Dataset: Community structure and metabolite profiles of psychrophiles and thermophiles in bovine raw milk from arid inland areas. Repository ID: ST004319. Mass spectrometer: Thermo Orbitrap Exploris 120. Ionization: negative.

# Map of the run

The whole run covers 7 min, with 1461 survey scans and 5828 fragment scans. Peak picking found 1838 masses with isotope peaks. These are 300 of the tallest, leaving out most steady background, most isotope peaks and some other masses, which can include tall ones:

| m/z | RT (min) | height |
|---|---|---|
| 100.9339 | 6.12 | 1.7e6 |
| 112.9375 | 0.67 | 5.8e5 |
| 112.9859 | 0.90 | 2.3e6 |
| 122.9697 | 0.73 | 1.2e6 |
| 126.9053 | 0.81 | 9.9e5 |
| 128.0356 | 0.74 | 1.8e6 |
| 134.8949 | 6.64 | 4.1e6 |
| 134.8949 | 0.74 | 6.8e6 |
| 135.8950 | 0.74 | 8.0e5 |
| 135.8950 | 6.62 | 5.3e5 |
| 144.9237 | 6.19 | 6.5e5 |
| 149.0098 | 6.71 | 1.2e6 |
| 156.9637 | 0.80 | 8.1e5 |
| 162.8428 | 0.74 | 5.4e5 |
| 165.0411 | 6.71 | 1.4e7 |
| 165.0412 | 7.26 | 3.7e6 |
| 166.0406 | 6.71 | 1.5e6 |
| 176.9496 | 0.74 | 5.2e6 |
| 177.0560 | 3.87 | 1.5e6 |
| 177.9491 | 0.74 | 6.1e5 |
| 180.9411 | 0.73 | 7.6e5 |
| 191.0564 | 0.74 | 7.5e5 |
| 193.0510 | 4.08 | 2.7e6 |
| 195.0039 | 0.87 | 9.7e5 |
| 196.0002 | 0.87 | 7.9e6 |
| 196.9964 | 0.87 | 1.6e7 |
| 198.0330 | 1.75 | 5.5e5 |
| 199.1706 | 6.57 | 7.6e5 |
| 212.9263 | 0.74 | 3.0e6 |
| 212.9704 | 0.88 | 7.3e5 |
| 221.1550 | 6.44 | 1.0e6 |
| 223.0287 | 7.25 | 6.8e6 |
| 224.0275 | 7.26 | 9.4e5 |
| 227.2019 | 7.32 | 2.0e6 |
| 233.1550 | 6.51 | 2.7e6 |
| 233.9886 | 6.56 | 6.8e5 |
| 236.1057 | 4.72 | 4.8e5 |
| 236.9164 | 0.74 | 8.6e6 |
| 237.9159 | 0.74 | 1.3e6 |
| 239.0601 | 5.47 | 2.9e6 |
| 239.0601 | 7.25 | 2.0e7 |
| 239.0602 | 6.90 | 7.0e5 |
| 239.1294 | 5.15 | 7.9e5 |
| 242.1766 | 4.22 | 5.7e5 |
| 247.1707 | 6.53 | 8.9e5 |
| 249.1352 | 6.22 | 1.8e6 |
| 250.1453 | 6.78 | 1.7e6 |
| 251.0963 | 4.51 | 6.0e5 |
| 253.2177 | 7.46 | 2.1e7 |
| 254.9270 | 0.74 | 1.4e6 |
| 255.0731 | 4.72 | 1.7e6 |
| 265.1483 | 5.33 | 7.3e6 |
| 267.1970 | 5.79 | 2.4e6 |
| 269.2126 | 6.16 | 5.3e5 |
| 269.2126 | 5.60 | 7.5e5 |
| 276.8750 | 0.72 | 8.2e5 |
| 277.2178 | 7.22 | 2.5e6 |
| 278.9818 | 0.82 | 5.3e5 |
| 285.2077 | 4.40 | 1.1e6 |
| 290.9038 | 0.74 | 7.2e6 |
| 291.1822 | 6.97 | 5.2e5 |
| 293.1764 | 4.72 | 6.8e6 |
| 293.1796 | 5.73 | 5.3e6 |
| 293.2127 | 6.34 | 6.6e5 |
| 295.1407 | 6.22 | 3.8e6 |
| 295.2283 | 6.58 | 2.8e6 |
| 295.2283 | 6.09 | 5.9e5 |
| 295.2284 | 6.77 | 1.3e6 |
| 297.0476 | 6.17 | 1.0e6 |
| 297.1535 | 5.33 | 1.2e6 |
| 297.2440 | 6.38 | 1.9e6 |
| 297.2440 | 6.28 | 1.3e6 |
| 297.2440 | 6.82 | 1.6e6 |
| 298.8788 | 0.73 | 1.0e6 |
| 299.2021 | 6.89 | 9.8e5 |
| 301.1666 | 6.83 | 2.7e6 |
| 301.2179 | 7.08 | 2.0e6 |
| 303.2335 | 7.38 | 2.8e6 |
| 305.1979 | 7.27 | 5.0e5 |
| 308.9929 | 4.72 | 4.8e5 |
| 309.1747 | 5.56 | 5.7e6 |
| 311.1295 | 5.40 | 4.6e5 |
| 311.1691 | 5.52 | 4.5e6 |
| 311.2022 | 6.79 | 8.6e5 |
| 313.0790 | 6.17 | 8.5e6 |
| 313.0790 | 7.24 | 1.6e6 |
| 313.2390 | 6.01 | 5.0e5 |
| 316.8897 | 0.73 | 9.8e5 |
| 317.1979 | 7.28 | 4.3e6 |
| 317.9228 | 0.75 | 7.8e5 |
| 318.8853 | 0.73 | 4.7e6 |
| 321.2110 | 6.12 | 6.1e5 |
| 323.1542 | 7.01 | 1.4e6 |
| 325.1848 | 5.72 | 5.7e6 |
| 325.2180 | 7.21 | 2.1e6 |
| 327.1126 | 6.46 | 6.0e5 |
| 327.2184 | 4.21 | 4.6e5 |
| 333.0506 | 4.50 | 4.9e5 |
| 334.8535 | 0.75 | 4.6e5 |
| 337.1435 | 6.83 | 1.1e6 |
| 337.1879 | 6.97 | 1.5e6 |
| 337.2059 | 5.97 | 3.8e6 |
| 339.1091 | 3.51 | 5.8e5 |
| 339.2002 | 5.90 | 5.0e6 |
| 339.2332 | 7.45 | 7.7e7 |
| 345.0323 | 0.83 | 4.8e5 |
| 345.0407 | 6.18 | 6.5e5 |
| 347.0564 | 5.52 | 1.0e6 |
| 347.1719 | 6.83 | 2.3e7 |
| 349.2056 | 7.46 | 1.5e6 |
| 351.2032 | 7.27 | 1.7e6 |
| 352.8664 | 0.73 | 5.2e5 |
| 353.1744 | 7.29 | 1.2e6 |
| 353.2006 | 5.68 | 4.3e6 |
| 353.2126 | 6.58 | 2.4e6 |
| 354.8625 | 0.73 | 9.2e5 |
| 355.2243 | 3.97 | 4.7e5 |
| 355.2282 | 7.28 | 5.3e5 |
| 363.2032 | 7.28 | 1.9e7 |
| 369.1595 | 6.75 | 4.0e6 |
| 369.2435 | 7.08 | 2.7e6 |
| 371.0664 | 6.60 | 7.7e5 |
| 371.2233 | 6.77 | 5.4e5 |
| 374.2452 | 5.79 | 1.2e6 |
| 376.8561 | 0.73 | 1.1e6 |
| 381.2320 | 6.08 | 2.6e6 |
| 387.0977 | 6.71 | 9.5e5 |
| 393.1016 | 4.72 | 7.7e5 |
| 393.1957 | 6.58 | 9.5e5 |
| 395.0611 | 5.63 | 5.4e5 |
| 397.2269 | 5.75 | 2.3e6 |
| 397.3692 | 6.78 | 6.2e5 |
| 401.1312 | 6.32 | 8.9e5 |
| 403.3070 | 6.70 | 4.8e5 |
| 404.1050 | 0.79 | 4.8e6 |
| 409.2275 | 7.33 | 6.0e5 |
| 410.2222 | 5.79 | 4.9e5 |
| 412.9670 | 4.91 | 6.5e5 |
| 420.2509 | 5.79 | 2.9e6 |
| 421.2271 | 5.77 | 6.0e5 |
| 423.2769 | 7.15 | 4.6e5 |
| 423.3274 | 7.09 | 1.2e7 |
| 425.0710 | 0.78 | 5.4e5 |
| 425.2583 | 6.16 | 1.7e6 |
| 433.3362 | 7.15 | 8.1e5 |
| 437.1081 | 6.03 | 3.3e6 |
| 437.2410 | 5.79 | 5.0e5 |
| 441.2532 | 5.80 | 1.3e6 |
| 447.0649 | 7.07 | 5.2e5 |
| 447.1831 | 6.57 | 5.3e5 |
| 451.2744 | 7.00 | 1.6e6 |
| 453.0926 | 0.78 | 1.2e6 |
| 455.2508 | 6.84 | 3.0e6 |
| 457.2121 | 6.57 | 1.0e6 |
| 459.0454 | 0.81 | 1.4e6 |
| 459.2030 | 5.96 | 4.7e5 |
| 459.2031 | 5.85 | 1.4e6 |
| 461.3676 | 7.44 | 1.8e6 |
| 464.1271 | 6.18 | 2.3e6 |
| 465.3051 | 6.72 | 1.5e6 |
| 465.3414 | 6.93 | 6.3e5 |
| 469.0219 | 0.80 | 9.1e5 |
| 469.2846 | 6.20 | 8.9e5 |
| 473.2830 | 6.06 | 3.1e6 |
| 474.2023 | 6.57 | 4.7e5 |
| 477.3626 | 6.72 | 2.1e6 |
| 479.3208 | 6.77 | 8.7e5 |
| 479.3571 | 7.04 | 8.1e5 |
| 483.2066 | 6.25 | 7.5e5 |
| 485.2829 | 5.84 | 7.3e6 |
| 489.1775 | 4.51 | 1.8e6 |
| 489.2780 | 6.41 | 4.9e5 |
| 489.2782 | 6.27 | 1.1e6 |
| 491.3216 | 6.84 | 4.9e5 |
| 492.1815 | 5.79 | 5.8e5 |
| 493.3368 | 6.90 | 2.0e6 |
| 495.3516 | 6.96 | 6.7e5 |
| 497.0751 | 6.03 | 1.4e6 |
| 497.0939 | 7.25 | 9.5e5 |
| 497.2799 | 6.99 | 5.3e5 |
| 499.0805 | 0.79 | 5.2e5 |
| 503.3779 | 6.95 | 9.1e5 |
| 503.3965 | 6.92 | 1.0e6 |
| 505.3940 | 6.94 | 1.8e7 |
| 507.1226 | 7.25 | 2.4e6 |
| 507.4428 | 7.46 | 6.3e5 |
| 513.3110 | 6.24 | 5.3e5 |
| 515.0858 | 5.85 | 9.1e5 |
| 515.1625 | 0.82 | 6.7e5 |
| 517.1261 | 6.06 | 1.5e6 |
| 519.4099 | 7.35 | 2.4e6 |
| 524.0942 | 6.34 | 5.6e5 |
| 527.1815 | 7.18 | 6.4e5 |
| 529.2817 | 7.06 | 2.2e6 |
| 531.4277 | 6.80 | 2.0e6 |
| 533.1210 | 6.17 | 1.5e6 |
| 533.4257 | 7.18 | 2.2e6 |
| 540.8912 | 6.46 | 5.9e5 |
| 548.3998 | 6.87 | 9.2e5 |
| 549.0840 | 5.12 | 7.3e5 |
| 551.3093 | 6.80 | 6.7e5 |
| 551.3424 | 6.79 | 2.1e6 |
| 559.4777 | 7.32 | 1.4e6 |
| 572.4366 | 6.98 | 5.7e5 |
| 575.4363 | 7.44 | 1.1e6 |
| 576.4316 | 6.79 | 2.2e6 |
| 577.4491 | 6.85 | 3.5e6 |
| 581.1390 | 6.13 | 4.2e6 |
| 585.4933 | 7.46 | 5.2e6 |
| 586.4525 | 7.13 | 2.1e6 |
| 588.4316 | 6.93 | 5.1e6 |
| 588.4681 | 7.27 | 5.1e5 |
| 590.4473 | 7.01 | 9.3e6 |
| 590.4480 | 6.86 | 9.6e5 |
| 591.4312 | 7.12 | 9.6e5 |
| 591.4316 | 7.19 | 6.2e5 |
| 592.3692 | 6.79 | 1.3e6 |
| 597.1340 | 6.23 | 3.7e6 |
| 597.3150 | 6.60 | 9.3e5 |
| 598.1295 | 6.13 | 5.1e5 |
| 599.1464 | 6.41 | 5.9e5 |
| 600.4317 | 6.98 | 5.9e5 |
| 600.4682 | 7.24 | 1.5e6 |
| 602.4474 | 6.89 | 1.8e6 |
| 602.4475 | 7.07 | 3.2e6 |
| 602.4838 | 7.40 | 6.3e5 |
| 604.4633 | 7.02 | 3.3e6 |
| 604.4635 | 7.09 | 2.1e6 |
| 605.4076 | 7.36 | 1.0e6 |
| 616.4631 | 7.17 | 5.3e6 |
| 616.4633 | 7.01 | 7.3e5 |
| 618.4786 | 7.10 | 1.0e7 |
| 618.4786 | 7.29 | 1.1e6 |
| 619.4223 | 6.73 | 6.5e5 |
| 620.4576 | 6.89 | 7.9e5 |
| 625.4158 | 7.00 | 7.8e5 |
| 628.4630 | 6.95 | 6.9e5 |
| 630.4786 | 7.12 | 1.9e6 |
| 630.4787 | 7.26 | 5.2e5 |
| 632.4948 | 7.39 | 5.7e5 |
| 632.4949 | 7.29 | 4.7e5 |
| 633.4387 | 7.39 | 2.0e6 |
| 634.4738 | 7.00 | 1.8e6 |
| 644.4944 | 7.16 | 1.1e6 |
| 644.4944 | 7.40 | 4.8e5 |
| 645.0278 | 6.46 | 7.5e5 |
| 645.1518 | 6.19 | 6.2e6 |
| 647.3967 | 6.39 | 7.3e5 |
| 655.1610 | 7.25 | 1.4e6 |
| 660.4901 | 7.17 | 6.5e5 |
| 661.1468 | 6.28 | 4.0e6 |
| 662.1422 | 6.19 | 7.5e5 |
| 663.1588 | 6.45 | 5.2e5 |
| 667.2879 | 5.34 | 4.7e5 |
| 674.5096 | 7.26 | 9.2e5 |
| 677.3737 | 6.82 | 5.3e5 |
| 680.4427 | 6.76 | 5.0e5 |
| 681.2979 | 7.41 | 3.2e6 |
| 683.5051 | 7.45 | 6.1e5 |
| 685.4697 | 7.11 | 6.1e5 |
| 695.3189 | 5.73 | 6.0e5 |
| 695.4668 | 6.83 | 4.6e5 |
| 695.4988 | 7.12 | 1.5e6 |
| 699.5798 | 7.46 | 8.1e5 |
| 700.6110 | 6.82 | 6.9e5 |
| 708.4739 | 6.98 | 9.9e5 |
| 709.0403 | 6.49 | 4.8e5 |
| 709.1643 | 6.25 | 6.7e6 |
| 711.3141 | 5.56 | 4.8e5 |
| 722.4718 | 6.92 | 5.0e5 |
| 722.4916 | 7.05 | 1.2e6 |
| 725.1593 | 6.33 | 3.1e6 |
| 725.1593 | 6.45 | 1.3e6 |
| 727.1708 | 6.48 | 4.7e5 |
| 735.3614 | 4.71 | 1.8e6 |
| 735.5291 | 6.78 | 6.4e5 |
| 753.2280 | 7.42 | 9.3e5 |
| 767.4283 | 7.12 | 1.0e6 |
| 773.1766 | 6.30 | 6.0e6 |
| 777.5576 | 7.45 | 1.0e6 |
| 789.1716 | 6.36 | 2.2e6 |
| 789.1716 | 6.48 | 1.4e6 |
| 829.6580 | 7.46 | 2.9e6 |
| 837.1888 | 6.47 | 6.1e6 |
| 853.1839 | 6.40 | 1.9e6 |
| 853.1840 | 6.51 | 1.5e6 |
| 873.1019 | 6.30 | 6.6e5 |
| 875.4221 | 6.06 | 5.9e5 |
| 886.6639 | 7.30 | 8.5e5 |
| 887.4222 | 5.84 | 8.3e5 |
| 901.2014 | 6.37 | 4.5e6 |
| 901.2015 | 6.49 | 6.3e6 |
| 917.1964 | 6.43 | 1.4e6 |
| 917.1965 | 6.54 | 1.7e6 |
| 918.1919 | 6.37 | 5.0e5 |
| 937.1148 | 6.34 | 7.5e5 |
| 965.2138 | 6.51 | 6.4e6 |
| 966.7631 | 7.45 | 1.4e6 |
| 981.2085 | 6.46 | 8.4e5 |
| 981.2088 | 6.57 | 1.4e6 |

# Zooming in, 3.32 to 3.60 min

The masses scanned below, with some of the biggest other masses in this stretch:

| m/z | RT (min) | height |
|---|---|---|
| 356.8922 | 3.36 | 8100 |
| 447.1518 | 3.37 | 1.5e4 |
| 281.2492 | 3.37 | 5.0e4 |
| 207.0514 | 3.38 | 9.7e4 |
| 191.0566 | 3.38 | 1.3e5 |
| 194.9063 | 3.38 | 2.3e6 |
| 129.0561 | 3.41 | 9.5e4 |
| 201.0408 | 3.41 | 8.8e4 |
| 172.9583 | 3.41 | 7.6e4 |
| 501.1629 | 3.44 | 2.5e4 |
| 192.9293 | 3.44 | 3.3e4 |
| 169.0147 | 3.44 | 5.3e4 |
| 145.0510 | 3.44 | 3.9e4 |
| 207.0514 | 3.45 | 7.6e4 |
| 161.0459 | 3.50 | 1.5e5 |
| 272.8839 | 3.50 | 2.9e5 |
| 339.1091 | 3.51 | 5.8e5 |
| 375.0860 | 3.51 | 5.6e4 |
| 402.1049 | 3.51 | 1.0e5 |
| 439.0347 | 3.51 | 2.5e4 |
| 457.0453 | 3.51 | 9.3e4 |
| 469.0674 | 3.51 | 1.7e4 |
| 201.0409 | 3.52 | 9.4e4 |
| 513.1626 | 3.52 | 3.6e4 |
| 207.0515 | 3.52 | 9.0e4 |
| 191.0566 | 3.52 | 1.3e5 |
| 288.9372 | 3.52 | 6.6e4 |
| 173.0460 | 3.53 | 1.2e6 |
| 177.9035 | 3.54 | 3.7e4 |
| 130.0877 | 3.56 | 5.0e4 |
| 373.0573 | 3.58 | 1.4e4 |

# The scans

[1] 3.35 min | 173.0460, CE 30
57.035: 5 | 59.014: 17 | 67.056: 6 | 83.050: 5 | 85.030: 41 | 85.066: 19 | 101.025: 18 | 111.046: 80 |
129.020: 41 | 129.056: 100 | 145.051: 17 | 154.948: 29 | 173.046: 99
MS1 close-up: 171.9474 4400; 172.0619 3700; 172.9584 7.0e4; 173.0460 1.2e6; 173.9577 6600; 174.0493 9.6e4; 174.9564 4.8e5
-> The ion is C7H9O5-.
Peaks: 57.035 C3H5O-; 59.014 C2H3O2-; 67.056 C5H7-; 83.050 C5H7O-; 85.030 C4H5O2-; 85.066 C5H9O-; 101.025 C4H5O3-; 111.046 C6H7O2-; 129.020 C5H5O4-; 129.056 C6H9O3-; 145.051 C6H9O4-; 173.046 C7H9O5- precursor

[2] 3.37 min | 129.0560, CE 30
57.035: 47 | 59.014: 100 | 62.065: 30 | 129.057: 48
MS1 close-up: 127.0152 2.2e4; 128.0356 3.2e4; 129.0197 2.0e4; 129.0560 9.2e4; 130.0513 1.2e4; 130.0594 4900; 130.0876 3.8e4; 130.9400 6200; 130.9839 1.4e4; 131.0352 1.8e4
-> The ion is C6H9O3-.
Peaks: 57.035 C3H5O-; 59.014 C2H3O2-; 129.057 C6H9O3- precursor

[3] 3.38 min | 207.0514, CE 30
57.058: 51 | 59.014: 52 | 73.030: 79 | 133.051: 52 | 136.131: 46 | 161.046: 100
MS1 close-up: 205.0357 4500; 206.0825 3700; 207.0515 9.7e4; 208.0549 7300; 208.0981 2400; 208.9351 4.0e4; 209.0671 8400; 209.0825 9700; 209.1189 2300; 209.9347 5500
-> The ion is C7H11O7-.
Peaks: 59.014 C2H3O2-; 73.030 C3H5O2-; 133.051 C5H9O4-; 161.046 C6H9O5-

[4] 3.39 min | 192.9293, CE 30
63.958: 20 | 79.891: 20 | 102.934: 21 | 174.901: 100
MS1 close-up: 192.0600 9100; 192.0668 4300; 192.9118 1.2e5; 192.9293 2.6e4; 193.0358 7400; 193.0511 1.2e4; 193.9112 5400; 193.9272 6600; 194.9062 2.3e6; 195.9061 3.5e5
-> Reads as inorganic or metal-containing ion. The spectrum may be mixed.

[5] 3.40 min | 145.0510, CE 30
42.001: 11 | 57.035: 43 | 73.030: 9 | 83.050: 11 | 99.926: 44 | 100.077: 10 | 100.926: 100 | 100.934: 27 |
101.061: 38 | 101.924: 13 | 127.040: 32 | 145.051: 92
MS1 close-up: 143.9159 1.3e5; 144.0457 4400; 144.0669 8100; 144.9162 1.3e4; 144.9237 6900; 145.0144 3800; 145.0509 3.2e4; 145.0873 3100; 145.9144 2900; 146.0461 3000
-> The ion is C6H9O4-.

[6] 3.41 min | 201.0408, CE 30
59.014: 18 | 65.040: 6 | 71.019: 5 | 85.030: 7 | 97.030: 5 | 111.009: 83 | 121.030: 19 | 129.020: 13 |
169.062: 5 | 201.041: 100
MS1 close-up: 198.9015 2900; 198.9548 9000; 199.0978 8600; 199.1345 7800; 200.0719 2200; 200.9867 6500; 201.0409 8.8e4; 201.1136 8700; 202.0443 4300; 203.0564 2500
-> The ion is C8H9O6-.
Peaks: 59.014 C2H3O2-; 65.040 C5H5-; 85.030 C4H5O2-; 97.030 C5H5O2-; 111.009 C5H3O3-; 121.030 C7H5O2-; 129.020 C5H5O4-; 201.041 C8H9O6- precursor

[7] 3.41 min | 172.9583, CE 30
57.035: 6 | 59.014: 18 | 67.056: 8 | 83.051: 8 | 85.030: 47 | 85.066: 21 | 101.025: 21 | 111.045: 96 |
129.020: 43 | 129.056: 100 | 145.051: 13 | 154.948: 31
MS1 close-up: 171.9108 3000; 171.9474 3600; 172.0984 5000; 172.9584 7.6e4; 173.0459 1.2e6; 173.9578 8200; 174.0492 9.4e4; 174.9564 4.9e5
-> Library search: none. No formula scored well. Mass differences fit H2O to 154.948. The spectrum may be mixed.

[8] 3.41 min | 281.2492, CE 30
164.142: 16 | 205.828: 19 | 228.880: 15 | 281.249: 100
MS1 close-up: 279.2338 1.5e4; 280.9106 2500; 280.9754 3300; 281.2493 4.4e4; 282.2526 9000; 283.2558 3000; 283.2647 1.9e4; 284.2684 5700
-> The ion is C18H33O2-.

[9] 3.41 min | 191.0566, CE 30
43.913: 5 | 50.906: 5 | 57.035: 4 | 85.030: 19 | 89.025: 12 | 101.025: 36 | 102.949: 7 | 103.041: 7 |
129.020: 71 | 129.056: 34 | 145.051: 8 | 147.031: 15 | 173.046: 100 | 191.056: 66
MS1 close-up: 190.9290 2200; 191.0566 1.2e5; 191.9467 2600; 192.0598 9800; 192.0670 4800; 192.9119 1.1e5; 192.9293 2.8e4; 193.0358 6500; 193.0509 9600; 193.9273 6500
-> The ion is C7H11O6-.
Peaks: 57.035 C3H5O-; 85.030 C4H5O2-; 89.025 C3H5O3-; 101.025 C4H5O3-; 103.041 C4H7O3-; 129.020 C5H5O4-; 129.056 C6H9O3-; 145.051 C6H9O4-; 147.031 C5H7O5-; 173.046 C7H9O5-; 191.056 C7H11O6- precursor

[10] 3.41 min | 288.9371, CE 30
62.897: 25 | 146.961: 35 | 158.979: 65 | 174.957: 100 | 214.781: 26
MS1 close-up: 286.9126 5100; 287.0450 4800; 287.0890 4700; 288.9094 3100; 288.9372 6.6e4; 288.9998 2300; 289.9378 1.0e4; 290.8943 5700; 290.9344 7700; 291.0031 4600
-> Reads as inorganic or metal-containing ion.

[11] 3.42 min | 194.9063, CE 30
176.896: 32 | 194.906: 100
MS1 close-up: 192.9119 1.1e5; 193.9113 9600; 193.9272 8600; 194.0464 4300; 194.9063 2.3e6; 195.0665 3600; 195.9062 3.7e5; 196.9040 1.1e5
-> Reads as inorganic or metal-containing ion.

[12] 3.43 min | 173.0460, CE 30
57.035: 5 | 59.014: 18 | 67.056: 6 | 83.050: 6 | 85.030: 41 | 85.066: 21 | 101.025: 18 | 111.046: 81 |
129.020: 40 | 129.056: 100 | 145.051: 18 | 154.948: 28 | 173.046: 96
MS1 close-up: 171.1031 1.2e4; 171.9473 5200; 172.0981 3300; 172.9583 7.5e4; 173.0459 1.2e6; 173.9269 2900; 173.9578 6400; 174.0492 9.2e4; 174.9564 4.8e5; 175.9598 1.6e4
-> The ion is C7H9O5-.
Peaks: 57.035 C3H5O-; 59.014 C2H3O2-; 67.056 C5H7-; 83.050 C5H7O-; 85.030 C4H5O2-; 85.066 C5H9O-; 101.025 C4H5O3-; 111.046 C6H7O2-; 129.020 C5H5O4-; 129.056 C6H9O3-; 145.051 C6H9O4-; 173.046 C7H9O5- precursor

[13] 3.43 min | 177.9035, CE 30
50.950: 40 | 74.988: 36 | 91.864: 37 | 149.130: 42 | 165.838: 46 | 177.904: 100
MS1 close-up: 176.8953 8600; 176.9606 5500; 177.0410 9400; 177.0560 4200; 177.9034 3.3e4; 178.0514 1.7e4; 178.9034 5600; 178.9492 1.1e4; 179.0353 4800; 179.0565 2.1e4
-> Reads as inorganic or metal-containing ion.

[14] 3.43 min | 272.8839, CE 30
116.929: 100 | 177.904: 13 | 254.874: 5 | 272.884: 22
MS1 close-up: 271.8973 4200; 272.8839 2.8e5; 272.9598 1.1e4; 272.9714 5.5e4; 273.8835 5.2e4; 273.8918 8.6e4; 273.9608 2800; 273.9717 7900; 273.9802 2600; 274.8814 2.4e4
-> Reads as inorganic or metal-containing ion.

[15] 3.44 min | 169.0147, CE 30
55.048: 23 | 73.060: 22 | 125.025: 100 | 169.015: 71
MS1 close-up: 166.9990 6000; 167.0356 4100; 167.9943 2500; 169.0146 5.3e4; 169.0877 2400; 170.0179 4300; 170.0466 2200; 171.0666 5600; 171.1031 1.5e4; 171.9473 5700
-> The ion is C7H5O5-.
Peaks: 125.025 C6H5O3-; 169.015 C7H5O5- precursor

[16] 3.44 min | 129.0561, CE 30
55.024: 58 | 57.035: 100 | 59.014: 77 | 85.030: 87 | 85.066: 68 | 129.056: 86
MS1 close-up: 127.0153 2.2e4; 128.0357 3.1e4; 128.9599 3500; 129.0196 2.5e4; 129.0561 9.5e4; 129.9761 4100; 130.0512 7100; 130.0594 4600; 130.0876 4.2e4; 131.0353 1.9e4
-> The ion is C6H9O3-.
Peaks: 57.035 C3H5O-; 59.014 C2H3O2-; 85.030 C4H5O2-; 85.066 C5H9O-; 129.056 C6H9O3- precursor

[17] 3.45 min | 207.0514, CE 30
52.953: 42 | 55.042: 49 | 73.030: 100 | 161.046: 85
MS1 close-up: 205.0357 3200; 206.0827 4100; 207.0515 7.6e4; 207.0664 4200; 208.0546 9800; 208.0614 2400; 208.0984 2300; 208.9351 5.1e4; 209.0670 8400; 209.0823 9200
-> The ion is C7H11O7-.
Peaks: 73.030 C3H5O2-; 161.046 C6H9O5-

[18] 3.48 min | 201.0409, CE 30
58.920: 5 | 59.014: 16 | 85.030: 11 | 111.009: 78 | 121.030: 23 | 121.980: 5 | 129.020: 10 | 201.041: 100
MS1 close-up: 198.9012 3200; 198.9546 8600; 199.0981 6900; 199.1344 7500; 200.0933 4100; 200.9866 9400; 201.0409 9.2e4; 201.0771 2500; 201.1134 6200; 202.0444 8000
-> The ion is C8H9O6-.
Peaks: 59.014 C2H3O2-; 85.030 C4H5O2-; 111.009 C5H3O3-; 121.030 C7H5O2-; 129.020 C5H5O4-; 201.041 C8H9O6- precursor

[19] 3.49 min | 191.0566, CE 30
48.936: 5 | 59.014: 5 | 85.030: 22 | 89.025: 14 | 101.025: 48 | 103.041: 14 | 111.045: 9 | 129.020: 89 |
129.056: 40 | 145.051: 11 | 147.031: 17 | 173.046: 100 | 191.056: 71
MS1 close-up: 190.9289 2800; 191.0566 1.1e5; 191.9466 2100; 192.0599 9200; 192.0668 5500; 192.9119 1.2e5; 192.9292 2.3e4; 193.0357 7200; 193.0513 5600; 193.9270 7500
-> The ion is C7H11O6-.
Peaks: 59.014 C2H3O2-; 85.030 C4H5O2-; 89.025 C3H5O3-; 101.025 C4H5O3-; 103.041 C4H7O3-; 111.045 C6H7O2-; 129.020 C5H5O4-; 129.056 C6H9O3-; 145.051 C6H9O4-; 147.031 C5H7O5-; 173.046 C7H9O5-; 191.056 C7H11O6- precursor

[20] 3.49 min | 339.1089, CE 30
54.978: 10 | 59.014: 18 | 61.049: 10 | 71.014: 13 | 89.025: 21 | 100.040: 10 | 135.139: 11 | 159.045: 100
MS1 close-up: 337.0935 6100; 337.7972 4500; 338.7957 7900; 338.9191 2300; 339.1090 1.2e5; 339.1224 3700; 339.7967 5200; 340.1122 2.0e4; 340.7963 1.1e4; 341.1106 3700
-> Likely formula C16H20O8 ([M-H]-, ion C16H19O8-).
Peaks: 59.014 C2H3O2-; 71.014 C3H3O2-; 89.025 C3H5O3-; 159.045 C10H7O2-

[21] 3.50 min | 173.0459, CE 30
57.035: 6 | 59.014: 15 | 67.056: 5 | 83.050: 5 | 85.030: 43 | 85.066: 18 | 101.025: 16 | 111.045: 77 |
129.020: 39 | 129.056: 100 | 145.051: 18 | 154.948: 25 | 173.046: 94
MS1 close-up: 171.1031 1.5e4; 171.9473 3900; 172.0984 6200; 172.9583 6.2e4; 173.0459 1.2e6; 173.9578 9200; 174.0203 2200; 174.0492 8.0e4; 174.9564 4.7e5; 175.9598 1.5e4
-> The ion is C7H9O5-.
Peaks: 57.035 C3H5O-; 59.014 C2H3O2-; 67.056 C5H7-; 83.050 C5H7O-; 85.030 C4H5O2-; 85.066 C5H9O-; 101.025 C4H5O3-; 111.045 C6H7O2-; 129.020 C5H5O4-; 129.056 C6H9O3-; 145.051 C6H9O4-; 173.046 C7H9O5- precursor

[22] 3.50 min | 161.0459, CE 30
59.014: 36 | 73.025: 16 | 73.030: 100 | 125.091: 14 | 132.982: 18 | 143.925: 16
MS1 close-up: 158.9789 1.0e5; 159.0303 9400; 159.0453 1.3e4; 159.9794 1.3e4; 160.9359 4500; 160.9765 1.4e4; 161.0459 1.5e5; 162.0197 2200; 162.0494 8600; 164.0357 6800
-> The ion is C6H9O5-.
Peaks: 59.014 C2H3O2-; 73.030 C3H5O2-
Structure candidates for C6H10O5 [M-H]-, most likely first: 0.20 2-deoxy-glucono-1,5-lactone, O=C1CC(O)C(O)C(CO)O1; 0.09 2,3-dihydroxy-3-(1-oxopropan-2-yloxy)propanal, CC(C=O)OC(O)C(O)C=O; 0.08 1,3,4-trihydroxyhexane-2,5-dione, CC(=O)C(O)C(O)C(=O)CO; 0.63 none of these

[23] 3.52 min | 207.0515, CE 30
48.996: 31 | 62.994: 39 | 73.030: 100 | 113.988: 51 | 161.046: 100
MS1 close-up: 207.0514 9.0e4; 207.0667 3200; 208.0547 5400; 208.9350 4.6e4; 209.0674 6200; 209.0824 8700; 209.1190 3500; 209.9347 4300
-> The ion is C7H11O7-.
Peaks: 73.030 C3H5O2-; 161.046 C6H9O5-

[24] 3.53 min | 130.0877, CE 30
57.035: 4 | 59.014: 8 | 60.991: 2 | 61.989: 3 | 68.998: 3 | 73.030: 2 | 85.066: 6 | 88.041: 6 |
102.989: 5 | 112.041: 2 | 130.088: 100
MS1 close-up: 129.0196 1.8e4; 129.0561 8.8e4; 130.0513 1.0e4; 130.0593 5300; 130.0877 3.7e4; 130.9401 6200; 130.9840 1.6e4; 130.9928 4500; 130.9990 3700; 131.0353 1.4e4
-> The ion is C6H12NO2-.
Peaks: 57.035 C3H5O-; 59.014 C2H3O2-; 68.998 C3HO2-; 73.030 C3H5O2-; 85.066 C5H9O-; 88.041 C3H6NO2-; 130.088 C6H12NO2- precursor

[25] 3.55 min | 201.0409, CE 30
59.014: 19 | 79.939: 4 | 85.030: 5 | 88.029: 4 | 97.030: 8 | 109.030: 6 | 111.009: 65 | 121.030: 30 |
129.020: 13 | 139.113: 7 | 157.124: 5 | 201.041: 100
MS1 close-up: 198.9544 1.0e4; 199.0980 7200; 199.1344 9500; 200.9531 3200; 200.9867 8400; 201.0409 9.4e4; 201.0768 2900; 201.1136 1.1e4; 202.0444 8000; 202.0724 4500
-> The ion is C8H9O6-.
Peaks: 59.014 C2H3O2-; 85.030 C4H5O2-; 97.030 C5H5O2-; 109.030 C6H5O2-; 111.009 C5H3O3-; 121.030 C7H5O2-; 129.020 C5H5O4-; 201.041 C8H9O6- precursor

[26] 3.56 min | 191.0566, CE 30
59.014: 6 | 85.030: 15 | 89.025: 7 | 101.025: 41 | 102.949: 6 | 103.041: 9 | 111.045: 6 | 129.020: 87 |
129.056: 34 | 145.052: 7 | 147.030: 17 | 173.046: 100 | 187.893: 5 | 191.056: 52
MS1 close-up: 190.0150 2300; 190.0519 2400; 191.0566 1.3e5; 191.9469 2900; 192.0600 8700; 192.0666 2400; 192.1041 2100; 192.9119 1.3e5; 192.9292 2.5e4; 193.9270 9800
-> The ion is C7H11O6-.
Peaks: 59.014 C2H3O2-; 85.030 C4H5O2-; 89.025 C3H5O3-; 101.025 C4H5O3-; 103.041 C4H7O3-; 111.045 C6H7O2-; 129.020 C5H5O4-; 129.056 C6H9O3-; 145.052 C6H9O4-; 147.030 C5H7O5-; 173.046 C7H9O5-; 191.056 C7H11O6- precursor

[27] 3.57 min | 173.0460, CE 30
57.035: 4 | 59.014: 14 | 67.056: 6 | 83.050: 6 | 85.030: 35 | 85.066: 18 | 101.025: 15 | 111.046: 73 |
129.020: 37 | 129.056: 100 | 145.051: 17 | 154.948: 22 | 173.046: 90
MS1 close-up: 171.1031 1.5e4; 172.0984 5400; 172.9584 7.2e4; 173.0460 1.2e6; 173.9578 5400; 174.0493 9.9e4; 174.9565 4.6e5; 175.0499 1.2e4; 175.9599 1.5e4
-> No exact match. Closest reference: 3-Hydroxyglutaric acid, O=C(O)CC(O)CC(=O)O ([M-H]- 147.0299), shifted by +26.0157 (+C2H2). Ion C7H9O5-, neutral C7H10O5. Treat the relationship as a lead only.
Peaks: 57.035 C3H5O-; 59.014 C2H3O2-; 67.056 C5H7-; 83.050 C5H7O-; 85.030 C4H5O2-; 101.025 C4H5O3-; 111.046 C6H7O2-; 129.020 C5H5O4-; 129.056 C6H9O3-; 173.046 C7H9O5- precursor

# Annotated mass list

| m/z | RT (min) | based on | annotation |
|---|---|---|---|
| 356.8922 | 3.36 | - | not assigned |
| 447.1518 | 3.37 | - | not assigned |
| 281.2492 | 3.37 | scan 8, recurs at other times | probably C18H33O2- (perhaps background, or a peak's tail) |
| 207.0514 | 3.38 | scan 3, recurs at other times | C7H11O7- (perhaps background, or a peak's tail) |
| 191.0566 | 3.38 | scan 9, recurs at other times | C7H11O6- (perhaps background, or a peak's tail) |
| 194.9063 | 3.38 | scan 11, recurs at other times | probably an inorganic or metal-containing ion (perhaps background, or a peak's tail) |
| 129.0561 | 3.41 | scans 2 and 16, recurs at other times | C6H9O3- (perhaps background, or a peak's tail) |
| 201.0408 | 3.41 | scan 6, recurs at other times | C8H9O6- (perhaps background, or a peak's tail) |
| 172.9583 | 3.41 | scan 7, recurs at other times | not assigned (perhaps background, or a peak's tail) |
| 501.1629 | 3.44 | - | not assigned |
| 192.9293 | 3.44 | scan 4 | probably an inorganic or metal-containing ion |
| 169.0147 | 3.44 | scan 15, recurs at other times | C7H5O5- (perhaps background, or a peak's tail) |
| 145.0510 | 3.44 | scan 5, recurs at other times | probably C6H9O4- (perhaps background, or a peak's tail) |
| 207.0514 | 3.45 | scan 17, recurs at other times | C7H11O7- (perhaps background, or a peak's tail) |
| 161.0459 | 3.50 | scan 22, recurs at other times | C6H9O5- (perhaps background, or a peak's tail) |
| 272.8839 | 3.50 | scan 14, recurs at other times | probably an inorganic or metal-containing ion (perhaps background, or a peak's tail) |
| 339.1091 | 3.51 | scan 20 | probably C16H20O8 [M-H]- |
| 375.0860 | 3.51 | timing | probably [M+Cl]- of the molecule that gives 339.1091 (C16H20O8) |
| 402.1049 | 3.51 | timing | probably [M+NO3]- of the molecule that gives 339.1091 (C16H20O8) |
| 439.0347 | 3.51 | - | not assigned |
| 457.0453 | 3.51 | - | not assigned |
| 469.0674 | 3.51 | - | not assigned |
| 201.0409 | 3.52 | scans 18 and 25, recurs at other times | C8H9O6- (perhaps background, or a peak's tail) |
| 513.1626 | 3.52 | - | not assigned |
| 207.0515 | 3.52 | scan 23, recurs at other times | C7H11O7- (perhaps background, or a peak's tail) |
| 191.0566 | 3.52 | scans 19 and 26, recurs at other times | C7H11O6- (perhaps background, or a peak's tail) |
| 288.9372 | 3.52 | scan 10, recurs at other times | probably an inorganic or metal-containing ion (perhaps background, or a peak's tail) |
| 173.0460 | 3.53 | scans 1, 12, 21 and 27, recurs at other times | probably C7H10O5 [M-H]- (perhaps background, or a peak's tail) |
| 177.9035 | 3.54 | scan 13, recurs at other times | probably an inorganic or metal-containing ion (perhaps background, or a peak's tail) |
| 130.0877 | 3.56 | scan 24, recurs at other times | C6H12NO2- (perhaps background, or a peak's tail) |
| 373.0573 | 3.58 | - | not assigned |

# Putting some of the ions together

- At 3.51 min, 3 masses probably come from one molecule, C16H20O8: 339.1091 [M-H]-, 375.0860 [M+Cl]- and 402.1049 [M+NO3]-.